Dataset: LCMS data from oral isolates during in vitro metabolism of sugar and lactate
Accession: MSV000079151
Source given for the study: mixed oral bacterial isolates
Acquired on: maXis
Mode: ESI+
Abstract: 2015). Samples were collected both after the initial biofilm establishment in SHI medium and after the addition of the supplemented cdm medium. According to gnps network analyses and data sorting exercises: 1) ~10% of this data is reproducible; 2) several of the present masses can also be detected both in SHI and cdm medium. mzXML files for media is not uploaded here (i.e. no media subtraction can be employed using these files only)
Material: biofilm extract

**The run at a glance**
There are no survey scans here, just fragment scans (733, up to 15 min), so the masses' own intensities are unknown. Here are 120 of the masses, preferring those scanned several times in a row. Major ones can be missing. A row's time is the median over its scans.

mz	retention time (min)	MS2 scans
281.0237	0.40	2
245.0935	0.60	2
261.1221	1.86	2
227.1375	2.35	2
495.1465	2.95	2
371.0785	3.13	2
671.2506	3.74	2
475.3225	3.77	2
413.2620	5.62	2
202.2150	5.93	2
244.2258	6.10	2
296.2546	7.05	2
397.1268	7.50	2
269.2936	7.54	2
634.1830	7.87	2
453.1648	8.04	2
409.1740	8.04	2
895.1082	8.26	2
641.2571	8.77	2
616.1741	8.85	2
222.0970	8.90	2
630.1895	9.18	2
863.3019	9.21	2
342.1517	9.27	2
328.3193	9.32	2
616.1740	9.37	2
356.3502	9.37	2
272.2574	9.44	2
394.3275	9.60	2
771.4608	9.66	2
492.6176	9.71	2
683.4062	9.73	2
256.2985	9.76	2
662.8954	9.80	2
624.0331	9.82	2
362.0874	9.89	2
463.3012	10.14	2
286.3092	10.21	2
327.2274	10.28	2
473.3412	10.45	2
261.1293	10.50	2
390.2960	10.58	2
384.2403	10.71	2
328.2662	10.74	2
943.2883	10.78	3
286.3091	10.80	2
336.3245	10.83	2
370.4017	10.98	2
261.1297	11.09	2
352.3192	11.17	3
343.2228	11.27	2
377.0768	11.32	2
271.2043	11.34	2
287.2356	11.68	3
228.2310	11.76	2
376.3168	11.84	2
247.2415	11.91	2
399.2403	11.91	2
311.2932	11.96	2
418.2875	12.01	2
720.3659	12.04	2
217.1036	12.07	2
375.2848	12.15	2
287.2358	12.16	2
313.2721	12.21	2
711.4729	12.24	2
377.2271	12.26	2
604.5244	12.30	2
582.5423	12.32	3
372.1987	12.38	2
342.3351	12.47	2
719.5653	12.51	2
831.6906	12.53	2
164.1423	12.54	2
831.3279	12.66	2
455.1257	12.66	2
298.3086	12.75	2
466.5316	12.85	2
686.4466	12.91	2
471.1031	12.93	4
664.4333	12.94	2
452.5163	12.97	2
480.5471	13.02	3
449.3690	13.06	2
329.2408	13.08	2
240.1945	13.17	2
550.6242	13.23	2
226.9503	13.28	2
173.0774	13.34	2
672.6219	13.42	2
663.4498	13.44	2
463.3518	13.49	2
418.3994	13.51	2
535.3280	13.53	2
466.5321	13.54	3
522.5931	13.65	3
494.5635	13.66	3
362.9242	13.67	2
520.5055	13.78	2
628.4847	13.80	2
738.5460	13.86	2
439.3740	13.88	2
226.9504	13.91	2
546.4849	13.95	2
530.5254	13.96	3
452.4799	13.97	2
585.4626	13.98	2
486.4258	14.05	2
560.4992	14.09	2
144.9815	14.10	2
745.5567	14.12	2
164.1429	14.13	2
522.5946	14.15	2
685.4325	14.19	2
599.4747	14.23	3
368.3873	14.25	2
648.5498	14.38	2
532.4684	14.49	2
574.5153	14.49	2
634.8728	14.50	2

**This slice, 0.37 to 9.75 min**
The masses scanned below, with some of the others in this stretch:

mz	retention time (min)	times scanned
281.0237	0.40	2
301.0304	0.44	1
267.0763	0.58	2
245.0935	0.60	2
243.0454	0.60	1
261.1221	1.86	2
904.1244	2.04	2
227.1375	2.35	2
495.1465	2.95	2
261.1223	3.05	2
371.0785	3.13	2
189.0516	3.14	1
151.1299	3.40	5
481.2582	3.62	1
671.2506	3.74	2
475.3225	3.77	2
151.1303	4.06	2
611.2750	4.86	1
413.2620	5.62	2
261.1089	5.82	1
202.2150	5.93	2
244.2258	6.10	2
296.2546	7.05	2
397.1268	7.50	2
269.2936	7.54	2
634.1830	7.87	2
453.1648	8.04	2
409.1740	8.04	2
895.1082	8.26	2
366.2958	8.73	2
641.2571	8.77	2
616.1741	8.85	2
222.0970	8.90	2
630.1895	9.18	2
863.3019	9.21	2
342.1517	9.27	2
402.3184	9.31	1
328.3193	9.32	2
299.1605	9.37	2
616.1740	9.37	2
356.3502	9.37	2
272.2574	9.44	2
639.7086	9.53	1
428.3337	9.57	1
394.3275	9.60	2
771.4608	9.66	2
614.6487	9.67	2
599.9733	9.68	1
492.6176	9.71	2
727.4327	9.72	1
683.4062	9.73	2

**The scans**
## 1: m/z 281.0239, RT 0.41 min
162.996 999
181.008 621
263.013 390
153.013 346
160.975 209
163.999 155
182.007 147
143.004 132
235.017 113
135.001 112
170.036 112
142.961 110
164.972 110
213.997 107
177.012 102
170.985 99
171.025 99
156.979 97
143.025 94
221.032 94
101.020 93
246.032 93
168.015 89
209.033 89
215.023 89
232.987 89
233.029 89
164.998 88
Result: Losses from the precursor: H2O to 263.013, CH2O2 to 235.017.

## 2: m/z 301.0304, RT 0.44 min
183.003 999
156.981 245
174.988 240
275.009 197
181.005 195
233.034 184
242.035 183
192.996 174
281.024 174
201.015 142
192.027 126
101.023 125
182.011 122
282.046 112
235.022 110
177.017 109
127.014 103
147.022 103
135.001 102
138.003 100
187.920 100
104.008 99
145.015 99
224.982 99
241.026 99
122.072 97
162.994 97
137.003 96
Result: Losses from the precursor: HF to 281.024.

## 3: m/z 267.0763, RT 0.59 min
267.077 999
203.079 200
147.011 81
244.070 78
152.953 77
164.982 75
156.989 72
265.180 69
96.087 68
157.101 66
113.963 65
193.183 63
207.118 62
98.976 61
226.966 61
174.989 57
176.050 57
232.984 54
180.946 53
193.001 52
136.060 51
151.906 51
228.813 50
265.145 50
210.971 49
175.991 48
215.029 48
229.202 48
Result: Ion formula probably C10H16N2NaO3S+. A better scan would help confirm this.

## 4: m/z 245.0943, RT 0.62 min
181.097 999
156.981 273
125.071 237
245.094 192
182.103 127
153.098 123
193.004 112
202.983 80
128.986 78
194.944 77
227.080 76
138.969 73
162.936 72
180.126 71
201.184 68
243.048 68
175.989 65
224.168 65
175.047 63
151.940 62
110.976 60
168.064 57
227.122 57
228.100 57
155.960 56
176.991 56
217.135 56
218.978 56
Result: Ion C10H17N2O3S+, likely [M+H]+ of C10H16N2O3S; structure open. A better scan would help confirm this.
Chance of each structure for C10H16N2O3S [M+H]+:
15% Cyclo(L-Pro-OMet), C[S+]([O-])CCC1NC(=O)C2CCCN2C1=O
85% other

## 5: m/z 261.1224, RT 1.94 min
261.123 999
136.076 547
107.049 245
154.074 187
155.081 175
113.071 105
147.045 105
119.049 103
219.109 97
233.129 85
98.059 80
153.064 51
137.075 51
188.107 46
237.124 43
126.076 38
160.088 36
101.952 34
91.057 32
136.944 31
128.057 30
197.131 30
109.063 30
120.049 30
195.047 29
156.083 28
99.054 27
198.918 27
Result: Assigned product ions: 155.081 C7H11N2O2+, 147.045 C9H7O2+, 136.076 C8H10NO+, 119.049 C8H7O+, 113.071 C5H9N2O+, 107.049 C7H7O+. Likely cyclo(tyrosyl-prolyl), O=C1NC(Cc2ccc(O)cc2)C(=O)N2CCCC12 or a close isomer (C14H16N2O3, [M+H]+). Likely class: Carboxylic acids and derivatives.

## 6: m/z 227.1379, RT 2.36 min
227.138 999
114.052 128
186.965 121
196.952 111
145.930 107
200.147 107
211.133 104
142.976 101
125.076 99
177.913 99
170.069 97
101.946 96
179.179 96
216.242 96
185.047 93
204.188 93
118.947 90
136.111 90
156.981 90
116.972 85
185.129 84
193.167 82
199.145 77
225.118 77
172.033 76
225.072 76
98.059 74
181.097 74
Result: Ion formula probably C11H19N2O3+. A better scan would help confirm this.

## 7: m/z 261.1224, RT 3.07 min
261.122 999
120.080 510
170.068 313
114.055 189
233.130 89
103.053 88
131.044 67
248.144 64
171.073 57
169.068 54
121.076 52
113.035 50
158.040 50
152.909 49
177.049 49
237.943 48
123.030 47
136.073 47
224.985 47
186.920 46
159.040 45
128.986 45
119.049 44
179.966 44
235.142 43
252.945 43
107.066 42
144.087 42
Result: Peaks explained: 233.130 C13H17N2O2+, 131.044 C4H7N2O3+, 121.076 C7H9N2+, 120.080 C8H10N+, 114.055 C5H8NO2+, 103.053 C8H7+. Ion C14H17N2O3+, likely [M+H]+ of C14H16N2O3; structure open.
Chance of each structure for C14H16N2O3 [M+H]+:
20% cyclo(Phe-4-Hyp), O=C1C(Cc2ccccc2)N=C(O)C2CC(O)CN12
80% other

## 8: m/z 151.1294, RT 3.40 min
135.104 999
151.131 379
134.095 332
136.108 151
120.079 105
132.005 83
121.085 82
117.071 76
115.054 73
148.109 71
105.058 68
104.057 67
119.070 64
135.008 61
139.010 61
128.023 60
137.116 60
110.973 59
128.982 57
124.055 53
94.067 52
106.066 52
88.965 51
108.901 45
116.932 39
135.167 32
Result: No annotation.

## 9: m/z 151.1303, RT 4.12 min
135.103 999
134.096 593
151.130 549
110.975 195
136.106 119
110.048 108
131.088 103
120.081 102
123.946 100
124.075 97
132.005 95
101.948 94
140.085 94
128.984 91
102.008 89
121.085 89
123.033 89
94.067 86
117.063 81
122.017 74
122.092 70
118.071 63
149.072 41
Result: Small ions: 121.085 C5H13O3+.

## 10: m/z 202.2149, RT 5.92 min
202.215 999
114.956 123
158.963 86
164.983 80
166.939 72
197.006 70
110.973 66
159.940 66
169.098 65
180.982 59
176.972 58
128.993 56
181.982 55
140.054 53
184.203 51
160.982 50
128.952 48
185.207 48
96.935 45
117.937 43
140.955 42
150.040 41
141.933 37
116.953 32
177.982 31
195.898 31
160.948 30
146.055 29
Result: Ion formula probably C12H28NO+. A better scan would help confirm this.

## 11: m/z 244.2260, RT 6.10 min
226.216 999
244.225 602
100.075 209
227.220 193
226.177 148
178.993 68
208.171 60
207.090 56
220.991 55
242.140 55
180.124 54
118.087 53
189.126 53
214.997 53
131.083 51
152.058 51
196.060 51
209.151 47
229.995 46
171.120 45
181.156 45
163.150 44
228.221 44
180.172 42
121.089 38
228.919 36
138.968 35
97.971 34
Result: Ion formula probably C14H30NO2+.

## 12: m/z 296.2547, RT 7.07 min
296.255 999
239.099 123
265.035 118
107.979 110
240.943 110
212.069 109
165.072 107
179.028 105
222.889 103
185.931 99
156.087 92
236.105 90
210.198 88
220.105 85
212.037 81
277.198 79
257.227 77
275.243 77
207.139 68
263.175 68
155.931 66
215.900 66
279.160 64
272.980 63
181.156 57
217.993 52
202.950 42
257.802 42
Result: Ion formula probably C16H35NNaO2+. Another ion of the same compound would help confirm this.

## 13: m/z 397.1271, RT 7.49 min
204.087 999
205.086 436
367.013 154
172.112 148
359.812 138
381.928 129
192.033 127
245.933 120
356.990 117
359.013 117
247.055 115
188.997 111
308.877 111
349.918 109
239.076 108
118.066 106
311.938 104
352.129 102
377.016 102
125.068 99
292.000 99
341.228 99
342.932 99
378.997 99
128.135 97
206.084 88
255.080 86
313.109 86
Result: Formula candidates: C17H21N2O9+ 0.09.

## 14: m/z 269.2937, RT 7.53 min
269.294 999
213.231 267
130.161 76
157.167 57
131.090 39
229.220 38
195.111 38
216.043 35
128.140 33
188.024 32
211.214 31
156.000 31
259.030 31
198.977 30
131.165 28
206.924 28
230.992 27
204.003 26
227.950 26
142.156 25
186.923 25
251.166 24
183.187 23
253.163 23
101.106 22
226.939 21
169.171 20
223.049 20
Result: Losses from the precursor: C4H8 to 213.231. Small ions: 169.171 C10H21N2+, 101.106 C5H13N2+.

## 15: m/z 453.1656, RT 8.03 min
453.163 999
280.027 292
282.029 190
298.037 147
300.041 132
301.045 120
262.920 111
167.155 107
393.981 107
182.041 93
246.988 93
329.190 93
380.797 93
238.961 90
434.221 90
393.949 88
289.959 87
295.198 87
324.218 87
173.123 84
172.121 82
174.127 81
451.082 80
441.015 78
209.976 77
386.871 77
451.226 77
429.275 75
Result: Small ions: 167.155 C10H19N2+.

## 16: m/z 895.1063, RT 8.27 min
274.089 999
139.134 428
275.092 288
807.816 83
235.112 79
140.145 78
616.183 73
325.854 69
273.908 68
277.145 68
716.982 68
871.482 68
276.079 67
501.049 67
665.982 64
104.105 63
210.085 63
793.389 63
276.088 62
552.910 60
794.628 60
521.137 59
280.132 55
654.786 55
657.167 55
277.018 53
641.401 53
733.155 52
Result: Small ions: 140.145 C9H18N+, 104.105 C5H14NO+.

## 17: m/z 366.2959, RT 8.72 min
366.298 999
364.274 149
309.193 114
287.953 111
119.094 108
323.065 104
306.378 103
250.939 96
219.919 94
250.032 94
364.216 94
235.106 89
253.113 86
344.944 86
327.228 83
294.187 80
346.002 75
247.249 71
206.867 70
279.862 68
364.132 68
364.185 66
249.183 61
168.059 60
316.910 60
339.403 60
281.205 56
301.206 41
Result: Ion formula probably C20H41NNaO3+. Another ion of the same compound would help confirm this.

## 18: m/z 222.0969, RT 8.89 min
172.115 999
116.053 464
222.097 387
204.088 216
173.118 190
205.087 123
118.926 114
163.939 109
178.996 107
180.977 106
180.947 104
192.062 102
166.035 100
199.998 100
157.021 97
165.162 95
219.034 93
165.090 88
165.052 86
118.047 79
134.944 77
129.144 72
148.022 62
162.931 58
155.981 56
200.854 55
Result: Ion formula probably C9H20NOS2+. A better scan would help confirm this.
Chance of each structure for C9H19NOS2 [M+H]+:
34% hydroxy N,N-dibutylcarbamodithioate, CCCCN(CCCC)C(=S)SO
66% other

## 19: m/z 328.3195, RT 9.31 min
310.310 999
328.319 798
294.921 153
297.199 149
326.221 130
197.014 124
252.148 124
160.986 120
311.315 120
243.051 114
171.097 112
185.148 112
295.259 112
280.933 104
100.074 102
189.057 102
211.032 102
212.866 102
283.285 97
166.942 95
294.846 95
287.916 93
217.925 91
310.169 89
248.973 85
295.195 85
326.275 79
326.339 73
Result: Ion formula probably C20H42NO2+.

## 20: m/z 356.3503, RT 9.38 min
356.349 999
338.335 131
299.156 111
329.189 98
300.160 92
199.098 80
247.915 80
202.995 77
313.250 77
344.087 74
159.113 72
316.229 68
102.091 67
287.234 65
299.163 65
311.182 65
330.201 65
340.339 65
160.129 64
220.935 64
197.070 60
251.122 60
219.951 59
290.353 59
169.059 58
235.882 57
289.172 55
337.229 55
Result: Ion formula probably C22H46NO2+. A better scan would help confirm this.

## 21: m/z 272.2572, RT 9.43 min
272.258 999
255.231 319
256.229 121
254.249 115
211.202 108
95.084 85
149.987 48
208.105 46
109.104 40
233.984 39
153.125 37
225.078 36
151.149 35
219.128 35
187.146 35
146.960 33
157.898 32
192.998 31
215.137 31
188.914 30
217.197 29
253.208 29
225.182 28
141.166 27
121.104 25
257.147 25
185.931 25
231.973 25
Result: Fragments: 256.229 C15H30NO2+, 255.231 C16H31O2+, 254.249 C16H32NO+, 95.084 C7H11+. Tentatively Myristoyl Ethanolamide, CCCCCCCCCCCCCC(=O)NCCO or a related isomer (C16H33NO2, [M+H]+).
Chance of each structure for C16H33NO2 [M+H]+:
24% Myristoyl Ethanolamide, CCCCCCCCCCCCCC(=O)NCCO
76% other

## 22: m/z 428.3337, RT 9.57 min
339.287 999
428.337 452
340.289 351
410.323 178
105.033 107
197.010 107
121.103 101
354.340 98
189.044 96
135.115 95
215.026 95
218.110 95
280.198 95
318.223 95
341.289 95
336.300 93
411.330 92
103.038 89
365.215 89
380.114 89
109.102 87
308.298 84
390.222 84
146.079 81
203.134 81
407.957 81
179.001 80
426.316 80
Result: Losses from the precursor: H2O to 410.323. Small ions: 121.103 C9H13+, 109.102 C8H13+, 103.038 C4H7O3+.

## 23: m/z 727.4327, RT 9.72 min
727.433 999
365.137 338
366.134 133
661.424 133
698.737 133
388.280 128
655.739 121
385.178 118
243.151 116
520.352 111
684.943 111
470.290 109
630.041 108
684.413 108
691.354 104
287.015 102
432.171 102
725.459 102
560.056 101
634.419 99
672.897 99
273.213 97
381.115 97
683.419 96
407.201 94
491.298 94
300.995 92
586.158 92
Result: Unknown.

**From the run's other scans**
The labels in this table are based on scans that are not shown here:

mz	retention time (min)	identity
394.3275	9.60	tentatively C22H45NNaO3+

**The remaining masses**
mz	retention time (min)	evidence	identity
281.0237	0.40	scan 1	unassigned
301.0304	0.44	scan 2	unassigned
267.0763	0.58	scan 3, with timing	probably [M+Na]+ of the molecule that gives 245.0935 (C10H16N2O3S)
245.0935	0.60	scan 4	probably C10H16N2O3S [M+H]+
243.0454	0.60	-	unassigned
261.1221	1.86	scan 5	likely cyclo(tyrosyl-prolyl) or an isomer, C14H16N2O3 [M+H]+
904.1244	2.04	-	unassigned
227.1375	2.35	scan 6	tentatively C11H19N2O3+
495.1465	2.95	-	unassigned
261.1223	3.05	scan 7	probably C14H16N2O3 [M+H]+
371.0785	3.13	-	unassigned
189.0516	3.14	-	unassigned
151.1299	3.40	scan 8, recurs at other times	unassigned (perhaps background, or a peak's tail)
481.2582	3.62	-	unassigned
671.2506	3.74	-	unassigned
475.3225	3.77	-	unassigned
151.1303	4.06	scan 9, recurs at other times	unassigned (perhaps background, or a peak's tail)
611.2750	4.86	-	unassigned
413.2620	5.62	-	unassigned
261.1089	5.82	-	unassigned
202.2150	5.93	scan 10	tentatively C12H28NO+
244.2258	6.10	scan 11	tentatively C14H30NO2+
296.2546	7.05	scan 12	tentatively C16H35NNaO2+
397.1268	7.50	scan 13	unassigned
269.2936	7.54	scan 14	unassigned
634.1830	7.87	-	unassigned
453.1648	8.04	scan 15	unassigned
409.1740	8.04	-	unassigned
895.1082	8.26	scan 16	unassigned
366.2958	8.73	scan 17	tentatively C20H41NNaO3+
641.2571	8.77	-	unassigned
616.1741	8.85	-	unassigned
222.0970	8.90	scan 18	tentatively C9H20NOS2+
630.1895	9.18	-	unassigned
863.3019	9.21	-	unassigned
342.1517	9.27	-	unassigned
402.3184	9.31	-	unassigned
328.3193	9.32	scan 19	tentatively C20H42NO2+
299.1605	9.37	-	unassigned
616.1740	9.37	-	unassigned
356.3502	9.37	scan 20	tentatively C22H46NO2+
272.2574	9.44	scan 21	tentatively Myristoyl Ethanolamide or an isomer, C16H33NO2 [M+H]+
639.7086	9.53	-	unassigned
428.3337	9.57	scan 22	unassigned
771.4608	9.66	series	likely an ethoxylated polymer, one of a series 44.026 Da apart in neutral mass
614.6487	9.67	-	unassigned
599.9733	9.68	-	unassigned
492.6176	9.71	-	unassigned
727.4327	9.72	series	likely an ethoxylated polymer, one of a series 44.026 Da apart in neutral mass
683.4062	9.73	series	likely an ethoxylated polymer, one of a series 44.026 Da apart in neutral mass

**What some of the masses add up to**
- At 0.60 min, 2 masses probably come from one molecule, C10H16N2O3S: 245.0935 [M+H]+ and 267.0763 [M+Na]+.